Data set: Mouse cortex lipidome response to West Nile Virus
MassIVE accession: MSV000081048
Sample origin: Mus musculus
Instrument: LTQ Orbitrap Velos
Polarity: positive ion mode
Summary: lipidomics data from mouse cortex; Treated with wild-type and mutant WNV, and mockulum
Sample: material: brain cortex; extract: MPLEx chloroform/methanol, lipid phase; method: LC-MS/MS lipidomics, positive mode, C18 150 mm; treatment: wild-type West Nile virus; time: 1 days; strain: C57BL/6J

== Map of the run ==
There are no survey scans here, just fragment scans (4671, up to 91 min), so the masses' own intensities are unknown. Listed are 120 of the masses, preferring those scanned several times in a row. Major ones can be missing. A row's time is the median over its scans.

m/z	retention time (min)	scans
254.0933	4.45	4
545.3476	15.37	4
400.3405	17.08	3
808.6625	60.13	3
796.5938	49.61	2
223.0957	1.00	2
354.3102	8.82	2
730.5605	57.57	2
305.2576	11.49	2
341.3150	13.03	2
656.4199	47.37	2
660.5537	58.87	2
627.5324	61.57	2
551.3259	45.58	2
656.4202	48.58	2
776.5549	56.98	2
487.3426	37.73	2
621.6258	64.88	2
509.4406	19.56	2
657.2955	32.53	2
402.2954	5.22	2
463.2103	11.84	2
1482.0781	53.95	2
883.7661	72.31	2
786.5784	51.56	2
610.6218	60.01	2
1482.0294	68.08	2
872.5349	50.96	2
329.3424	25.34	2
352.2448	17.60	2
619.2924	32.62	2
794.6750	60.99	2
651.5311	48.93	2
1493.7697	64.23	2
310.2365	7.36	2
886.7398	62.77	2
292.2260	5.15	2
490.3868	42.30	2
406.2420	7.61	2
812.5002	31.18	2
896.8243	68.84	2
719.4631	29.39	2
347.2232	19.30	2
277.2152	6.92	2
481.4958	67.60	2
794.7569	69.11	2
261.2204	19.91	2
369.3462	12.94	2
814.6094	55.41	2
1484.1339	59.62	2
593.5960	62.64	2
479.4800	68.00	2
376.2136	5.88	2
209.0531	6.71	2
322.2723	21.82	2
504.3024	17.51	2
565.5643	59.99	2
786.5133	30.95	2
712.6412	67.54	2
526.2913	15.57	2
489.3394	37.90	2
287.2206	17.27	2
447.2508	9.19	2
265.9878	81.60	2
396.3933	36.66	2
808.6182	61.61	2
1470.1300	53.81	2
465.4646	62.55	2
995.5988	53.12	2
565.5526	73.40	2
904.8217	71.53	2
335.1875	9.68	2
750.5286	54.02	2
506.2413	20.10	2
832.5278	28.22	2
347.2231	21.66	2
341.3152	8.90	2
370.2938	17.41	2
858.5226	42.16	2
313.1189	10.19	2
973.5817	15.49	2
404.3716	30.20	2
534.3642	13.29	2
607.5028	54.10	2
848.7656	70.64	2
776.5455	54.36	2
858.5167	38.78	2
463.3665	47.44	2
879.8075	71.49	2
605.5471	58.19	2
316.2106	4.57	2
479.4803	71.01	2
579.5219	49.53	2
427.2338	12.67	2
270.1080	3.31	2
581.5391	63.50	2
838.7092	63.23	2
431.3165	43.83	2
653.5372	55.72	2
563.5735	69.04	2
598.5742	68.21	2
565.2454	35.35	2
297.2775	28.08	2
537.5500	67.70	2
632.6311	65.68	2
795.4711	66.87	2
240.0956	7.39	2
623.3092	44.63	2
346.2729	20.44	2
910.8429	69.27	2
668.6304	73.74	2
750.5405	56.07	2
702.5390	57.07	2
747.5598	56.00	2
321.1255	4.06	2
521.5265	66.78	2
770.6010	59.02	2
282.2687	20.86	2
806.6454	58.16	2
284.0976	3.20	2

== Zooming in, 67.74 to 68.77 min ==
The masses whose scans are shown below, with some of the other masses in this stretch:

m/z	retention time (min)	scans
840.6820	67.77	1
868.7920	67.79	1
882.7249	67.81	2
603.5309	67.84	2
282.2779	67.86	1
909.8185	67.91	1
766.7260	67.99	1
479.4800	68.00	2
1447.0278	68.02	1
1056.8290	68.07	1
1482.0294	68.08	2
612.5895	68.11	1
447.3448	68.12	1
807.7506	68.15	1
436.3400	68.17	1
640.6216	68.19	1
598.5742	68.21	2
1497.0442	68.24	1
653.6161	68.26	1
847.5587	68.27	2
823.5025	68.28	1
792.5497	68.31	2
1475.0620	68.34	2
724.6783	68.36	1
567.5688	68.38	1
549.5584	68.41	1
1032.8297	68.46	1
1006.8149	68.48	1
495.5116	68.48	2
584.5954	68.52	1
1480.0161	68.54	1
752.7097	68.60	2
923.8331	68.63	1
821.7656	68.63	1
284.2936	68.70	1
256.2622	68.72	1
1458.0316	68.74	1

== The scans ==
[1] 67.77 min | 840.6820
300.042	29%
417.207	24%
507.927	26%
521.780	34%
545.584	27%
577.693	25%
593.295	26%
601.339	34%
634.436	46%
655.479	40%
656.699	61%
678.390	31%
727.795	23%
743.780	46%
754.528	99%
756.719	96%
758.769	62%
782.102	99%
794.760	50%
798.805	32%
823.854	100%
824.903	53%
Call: Ion formula probably C49H95NO7P+. This scan alone may not settle the call. Much of the strong signal is not assigned to this ion.

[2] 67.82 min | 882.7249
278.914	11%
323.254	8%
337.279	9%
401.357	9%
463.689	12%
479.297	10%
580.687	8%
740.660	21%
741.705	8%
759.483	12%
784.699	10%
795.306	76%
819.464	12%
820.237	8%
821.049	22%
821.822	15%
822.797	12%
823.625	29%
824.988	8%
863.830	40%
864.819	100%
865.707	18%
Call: Ion formula C59H96NO4+; adduct and structure open. This scan alone may not settle the call.

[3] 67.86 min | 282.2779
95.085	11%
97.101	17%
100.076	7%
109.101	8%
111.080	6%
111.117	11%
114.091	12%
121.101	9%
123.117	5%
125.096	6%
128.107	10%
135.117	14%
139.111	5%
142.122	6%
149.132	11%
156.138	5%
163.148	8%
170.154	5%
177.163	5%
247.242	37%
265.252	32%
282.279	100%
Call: A weak lead: FA 18:1 amide, C18H35NO, [M+H]+. Confidence 0.53.
Assigned peaks: m/z 282.279 C18H36NO+ precursor; m/z 265.252 C18H33O+ (NH3 lost); m/z 247.242 C18H31+ (H2O + NH3 lost); m/z 170.154 C10H20NO+; m/z 156.138 C9H18NO+; m/z 149.132 C11H17+; m/z 142.122 C8H16NO+; m/z 139.111 C9H15O+; m/z 135.117 C10H15+; m/z 128.107 C7H14NO+; m/z 125.096 C8H13O+; m/z 123.117 C9H15+; m/z 121.101 C9H13+; m/z 114.091 C6H12NO+; m/z 111.117 C8H15+; m/z 111.080 C7H11O+; m/z 109.101 C8H13+; m/z 100.076 C5H10NO+; m/z 97.101 C7H13+; m/z 95.085 C7H11+

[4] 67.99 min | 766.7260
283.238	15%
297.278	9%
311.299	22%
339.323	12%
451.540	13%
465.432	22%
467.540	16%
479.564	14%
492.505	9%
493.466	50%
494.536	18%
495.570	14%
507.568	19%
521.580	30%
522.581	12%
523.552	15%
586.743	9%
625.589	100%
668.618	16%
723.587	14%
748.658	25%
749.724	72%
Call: Ion formula probably C48H96NO5+.

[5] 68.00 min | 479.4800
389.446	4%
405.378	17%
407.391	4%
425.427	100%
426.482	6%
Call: Ion formula probably C32H63O2+. This scan alone may not settle the call. Much of the strong signal is not assigned to this ion.

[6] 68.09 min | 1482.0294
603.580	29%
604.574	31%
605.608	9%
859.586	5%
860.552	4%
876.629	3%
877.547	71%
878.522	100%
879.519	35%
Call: Ion formula probably C81H150NaO17P2+. The selected precursor is its M+2 isotope peak.

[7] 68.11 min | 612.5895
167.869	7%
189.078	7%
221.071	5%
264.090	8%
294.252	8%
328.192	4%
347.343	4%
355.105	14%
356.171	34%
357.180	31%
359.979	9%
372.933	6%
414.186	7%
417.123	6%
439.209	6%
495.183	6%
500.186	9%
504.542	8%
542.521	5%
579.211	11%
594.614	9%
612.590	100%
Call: Ion formula probably C38H78NO4+. This scan alone may not settle the call.

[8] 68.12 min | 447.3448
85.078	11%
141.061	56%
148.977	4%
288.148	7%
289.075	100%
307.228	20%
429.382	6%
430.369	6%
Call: Ion formula probably C28H47O4+. This scan alone may not settle the call. Much of the strong signal is not assigned to this ion.

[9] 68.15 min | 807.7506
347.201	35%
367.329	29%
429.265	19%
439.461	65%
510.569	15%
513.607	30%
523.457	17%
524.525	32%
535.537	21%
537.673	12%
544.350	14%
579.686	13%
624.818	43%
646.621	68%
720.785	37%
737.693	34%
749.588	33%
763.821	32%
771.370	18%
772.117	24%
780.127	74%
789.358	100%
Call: Ion formula probably C50H99N2O5+. Another ion of the same compound would help confirm this.

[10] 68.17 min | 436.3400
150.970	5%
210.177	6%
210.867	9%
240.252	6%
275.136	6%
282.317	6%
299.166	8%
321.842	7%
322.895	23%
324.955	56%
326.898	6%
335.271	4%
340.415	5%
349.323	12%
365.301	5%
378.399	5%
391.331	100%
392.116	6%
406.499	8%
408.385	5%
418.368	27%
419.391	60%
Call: Ion formula probably C26H46NO4+. Much of the strong signal is not assigned to this ion.

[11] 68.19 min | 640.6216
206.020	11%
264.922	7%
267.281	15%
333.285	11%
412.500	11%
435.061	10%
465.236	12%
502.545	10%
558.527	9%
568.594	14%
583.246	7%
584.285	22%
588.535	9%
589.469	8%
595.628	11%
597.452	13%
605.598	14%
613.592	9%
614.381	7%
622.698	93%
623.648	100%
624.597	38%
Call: Ion formula probably C40H82NO4+. This scan alone may not settle the call.

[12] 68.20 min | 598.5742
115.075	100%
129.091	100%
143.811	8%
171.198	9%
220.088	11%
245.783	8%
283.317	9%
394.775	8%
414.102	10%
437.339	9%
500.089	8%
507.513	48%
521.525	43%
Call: Ion formula probably C37H76NO4+. Confidence 0.72.
Assigned peaks: m/z 507.513 C34H67O2+ (C3H9NO2 lost); m/z 129.091 C7H13O2+; m/z 115.075 C6H11O2+

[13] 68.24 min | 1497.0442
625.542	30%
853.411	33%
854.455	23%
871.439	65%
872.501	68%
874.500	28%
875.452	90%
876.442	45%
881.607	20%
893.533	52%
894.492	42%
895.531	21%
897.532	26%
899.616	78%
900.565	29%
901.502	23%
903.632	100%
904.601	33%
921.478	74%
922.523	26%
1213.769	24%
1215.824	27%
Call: Ion formula probably C83H152NO17P2+. Much of the strong signal is not assigned to this ion.

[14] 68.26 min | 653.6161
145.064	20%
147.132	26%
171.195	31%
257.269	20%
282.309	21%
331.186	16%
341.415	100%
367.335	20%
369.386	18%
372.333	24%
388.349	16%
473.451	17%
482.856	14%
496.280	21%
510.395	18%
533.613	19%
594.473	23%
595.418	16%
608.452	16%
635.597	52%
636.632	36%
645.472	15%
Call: Ion formula probably C40H81N2O4+. Another ion of the same compound would help confirm this.

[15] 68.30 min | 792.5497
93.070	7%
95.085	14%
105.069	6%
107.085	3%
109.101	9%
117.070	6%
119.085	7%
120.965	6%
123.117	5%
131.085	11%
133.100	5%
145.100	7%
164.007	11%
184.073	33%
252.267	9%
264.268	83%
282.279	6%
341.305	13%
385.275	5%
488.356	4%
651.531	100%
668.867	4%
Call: Ion formula C45H79NO8P+; adduct and structure open. Confidence 1.00. Class: Glycerophospholipids.
Assigned peaks: m/z 385.275 C25H37O3+; m/z 341.305 C21H41O3+; m/z 282.279 C18H36NO+; m/z 264.268 C18H34N+; m/z 252.267 C17H34N+; m/z 184.073 C5H15NO4P+; m/z 133.100 C10H13+; m/z 131.085 C10H11+; m/z 123.117 C9H15+; m/z 119.085 C9H11+; m/z 117.070 C9H9+; m/z 109.101 C8H13+; m/z 105.069 C8H9+; m/z 95.085 C7H11+; m/z 93.070 C7H9+

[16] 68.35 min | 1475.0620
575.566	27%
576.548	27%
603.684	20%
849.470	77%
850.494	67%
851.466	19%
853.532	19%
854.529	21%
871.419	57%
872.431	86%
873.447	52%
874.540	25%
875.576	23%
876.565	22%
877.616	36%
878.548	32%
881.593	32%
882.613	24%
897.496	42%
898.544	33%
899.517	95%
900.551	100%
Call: Ion formula probably C81H154NO17P2+. Much of the strong signal is not assigned to this ion.

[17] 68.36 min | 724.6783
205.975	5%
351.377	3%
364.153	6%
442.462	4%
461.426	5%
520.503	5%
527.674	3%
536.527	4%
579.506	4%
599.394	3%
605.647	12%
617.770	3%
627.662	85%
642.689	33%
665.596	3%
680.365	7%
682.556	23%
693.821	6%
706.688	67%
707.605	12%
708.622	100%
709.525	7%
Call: Ion formula probably C45H90NO5+.

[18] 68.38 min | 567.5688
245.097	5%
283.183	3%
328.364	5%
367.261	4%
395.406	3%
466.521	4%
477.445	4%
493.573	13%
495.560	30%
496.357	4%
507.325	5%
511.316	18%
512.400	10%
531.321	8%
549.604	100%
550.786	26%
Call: Ion formula probably C37H75O3+. This scan alone may not settle the call.

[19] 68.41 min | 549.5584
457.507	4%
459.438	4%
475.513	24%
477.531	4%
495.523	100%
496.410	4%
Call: Ion formula probably C37H73O2+. This scan alone may not settle the call.

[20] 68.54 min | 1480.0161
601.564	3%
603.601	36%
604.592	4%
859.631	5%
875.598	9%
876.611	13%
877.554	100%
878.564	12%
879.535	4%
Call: Ion formula probably C81H150NaO17P2+. This scan alone may not settle the call. Much of the strong signal is not assigned to this ion.

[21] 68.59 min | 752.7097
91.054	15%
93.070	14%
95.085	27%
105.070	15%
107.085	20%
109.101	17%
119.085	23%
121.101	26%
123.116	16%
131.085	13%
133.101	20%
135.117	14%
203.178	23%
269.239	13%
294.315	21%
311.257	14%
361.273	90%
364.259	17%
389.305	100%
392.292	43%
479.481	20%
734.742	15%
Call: Ion formula probably C47H94NO5+. This scan alone may not settle the call. Confidence 0.81.
Assigned peaks: m/z 479.481 C32H63O2+; m/z 389.305 C25H41O3+; m/z 361.273 C23H37O3+; m/z 311.257 C19H35O3+; m/z 294.315 C20H40N+; m/z 203.178 C15H23+; m/z 135.117 C10H15+; m/z 133.101 C10H13+; m/z 131.085 C10H11+; m/z 123.116 C9H15+; m/z 121.101 C9H13+; m/z 119.085 C9H11+; m/z 109.101 C8H13+; m/z 107.085 C8H11+; m/z 105.070 C8H9+; m/z 95.085 C7H11+; m/z 93.070 C7H9+; m/z 91.054 C7H7+

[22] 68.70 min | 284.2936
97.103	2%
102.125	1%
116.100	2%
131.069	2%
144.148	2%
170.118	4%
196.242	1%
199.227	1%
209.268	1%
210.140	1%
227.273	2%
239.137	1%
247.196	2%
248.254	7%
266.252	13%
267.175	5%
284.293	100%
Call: Ion formula C18H38NO+; adduct and structure open.

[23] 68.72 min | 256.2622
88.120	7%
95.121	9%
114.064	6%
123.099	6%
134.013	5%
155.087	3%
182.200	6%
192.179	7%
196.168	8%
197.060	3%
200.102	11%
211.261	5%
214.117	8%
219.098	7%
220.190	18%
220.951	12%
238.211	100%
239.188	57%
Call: Ion formula probably C16H34NO+. Much of the strong signal is not assigned to this ion.

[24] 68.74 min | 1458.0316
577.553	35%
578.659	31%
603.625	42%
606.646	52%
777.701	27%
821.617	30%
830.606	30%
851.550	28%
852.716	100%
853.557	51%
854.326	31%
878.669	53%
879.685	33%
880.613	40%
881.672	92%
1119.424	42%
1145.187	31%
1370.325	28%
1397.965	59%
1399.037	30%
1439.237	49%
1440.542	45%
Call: Ion formula probably C81H151O17P2+. Another ion of the same compound would help confirm this. Much of the strong signal is not assigned to this ion.

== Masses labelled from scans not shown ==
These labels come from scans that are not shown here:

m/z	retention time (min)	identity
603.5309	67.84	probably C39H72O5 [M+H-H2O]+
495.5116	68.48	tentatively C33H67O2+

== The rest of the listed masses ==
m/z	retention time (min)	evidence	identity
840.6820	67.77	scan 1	tentatively C49H95NO7P+ (the spectrum may be mixed)
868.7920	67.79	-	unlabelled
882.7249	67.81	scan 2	probably C59H96NO4+
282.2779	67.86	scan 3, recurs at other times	tentatively FA 18:1 amide, C18H35NO [M+H]+, usually a lab contaminant (perhaps background, or a peak's tail)
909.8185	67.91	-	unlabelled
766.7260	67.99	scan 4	tentatively C48H96NO5+
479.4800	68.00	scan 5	tentatively C32H63O2+ (the spectrum may be mixed)
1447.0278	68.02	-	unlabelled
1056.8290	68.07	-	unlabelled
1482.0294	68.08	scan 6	perhaps an isotope peak of C81H150NaO17P2+
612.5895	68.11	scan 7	tentatively C38H78NO4+
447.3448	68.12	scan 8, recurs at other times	tentatively C28H47O4+ (the spectrum may be mixed) (perhaps background, or a peak's tail)
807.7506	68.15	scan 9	tentatively C50H99N2O5+
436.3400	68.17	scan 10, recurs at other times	tentatively C26H46NO4+ (the spectrum may be mixed) (perhaps background, or a peak's tail)
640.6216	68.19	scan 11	tentatively C40H82NO4+
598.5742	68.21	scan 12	tentatively C37H76NO4+
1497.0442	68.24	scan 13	tentatively C83H152NO17P2+ (the spectrum may be mixed)
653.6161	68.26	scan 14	tentatively C40H81N2O4+
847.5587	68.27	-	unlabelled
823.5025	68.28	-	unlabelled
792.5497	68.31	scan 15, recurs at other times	C45H79NO8P+ (perhaps background, or a peak's tail)
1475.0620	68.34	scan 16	tentatively C81H154NO17P2+ (the spectrum may be mixed)
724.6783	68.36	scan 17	tentatively C45H90NO5+
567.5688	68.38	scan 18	tentatively C37H75O3+
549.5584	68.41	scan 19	tentatively C37H73O2+
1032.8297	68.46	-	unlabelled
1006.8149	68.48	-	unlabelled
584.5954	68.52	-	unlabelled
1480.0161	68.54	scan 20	tentatively C81H150NaO17P2+ (the spectrum may be mixed)
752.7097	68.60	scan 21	tentatively C47H94NO5+
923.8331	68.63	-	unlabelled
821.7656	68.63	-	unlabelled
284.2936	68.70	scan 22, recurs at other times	probably C18H38NO+ (perhaps background, or a peak's tail)
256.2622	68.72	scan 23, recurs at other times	tentatively C16H34NO+ (the spectrum may be mixed) (perhaps background, or a peak's tail)
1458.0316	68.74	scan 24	tentatively C81H151O17P2+ (the spectrum may be mixed)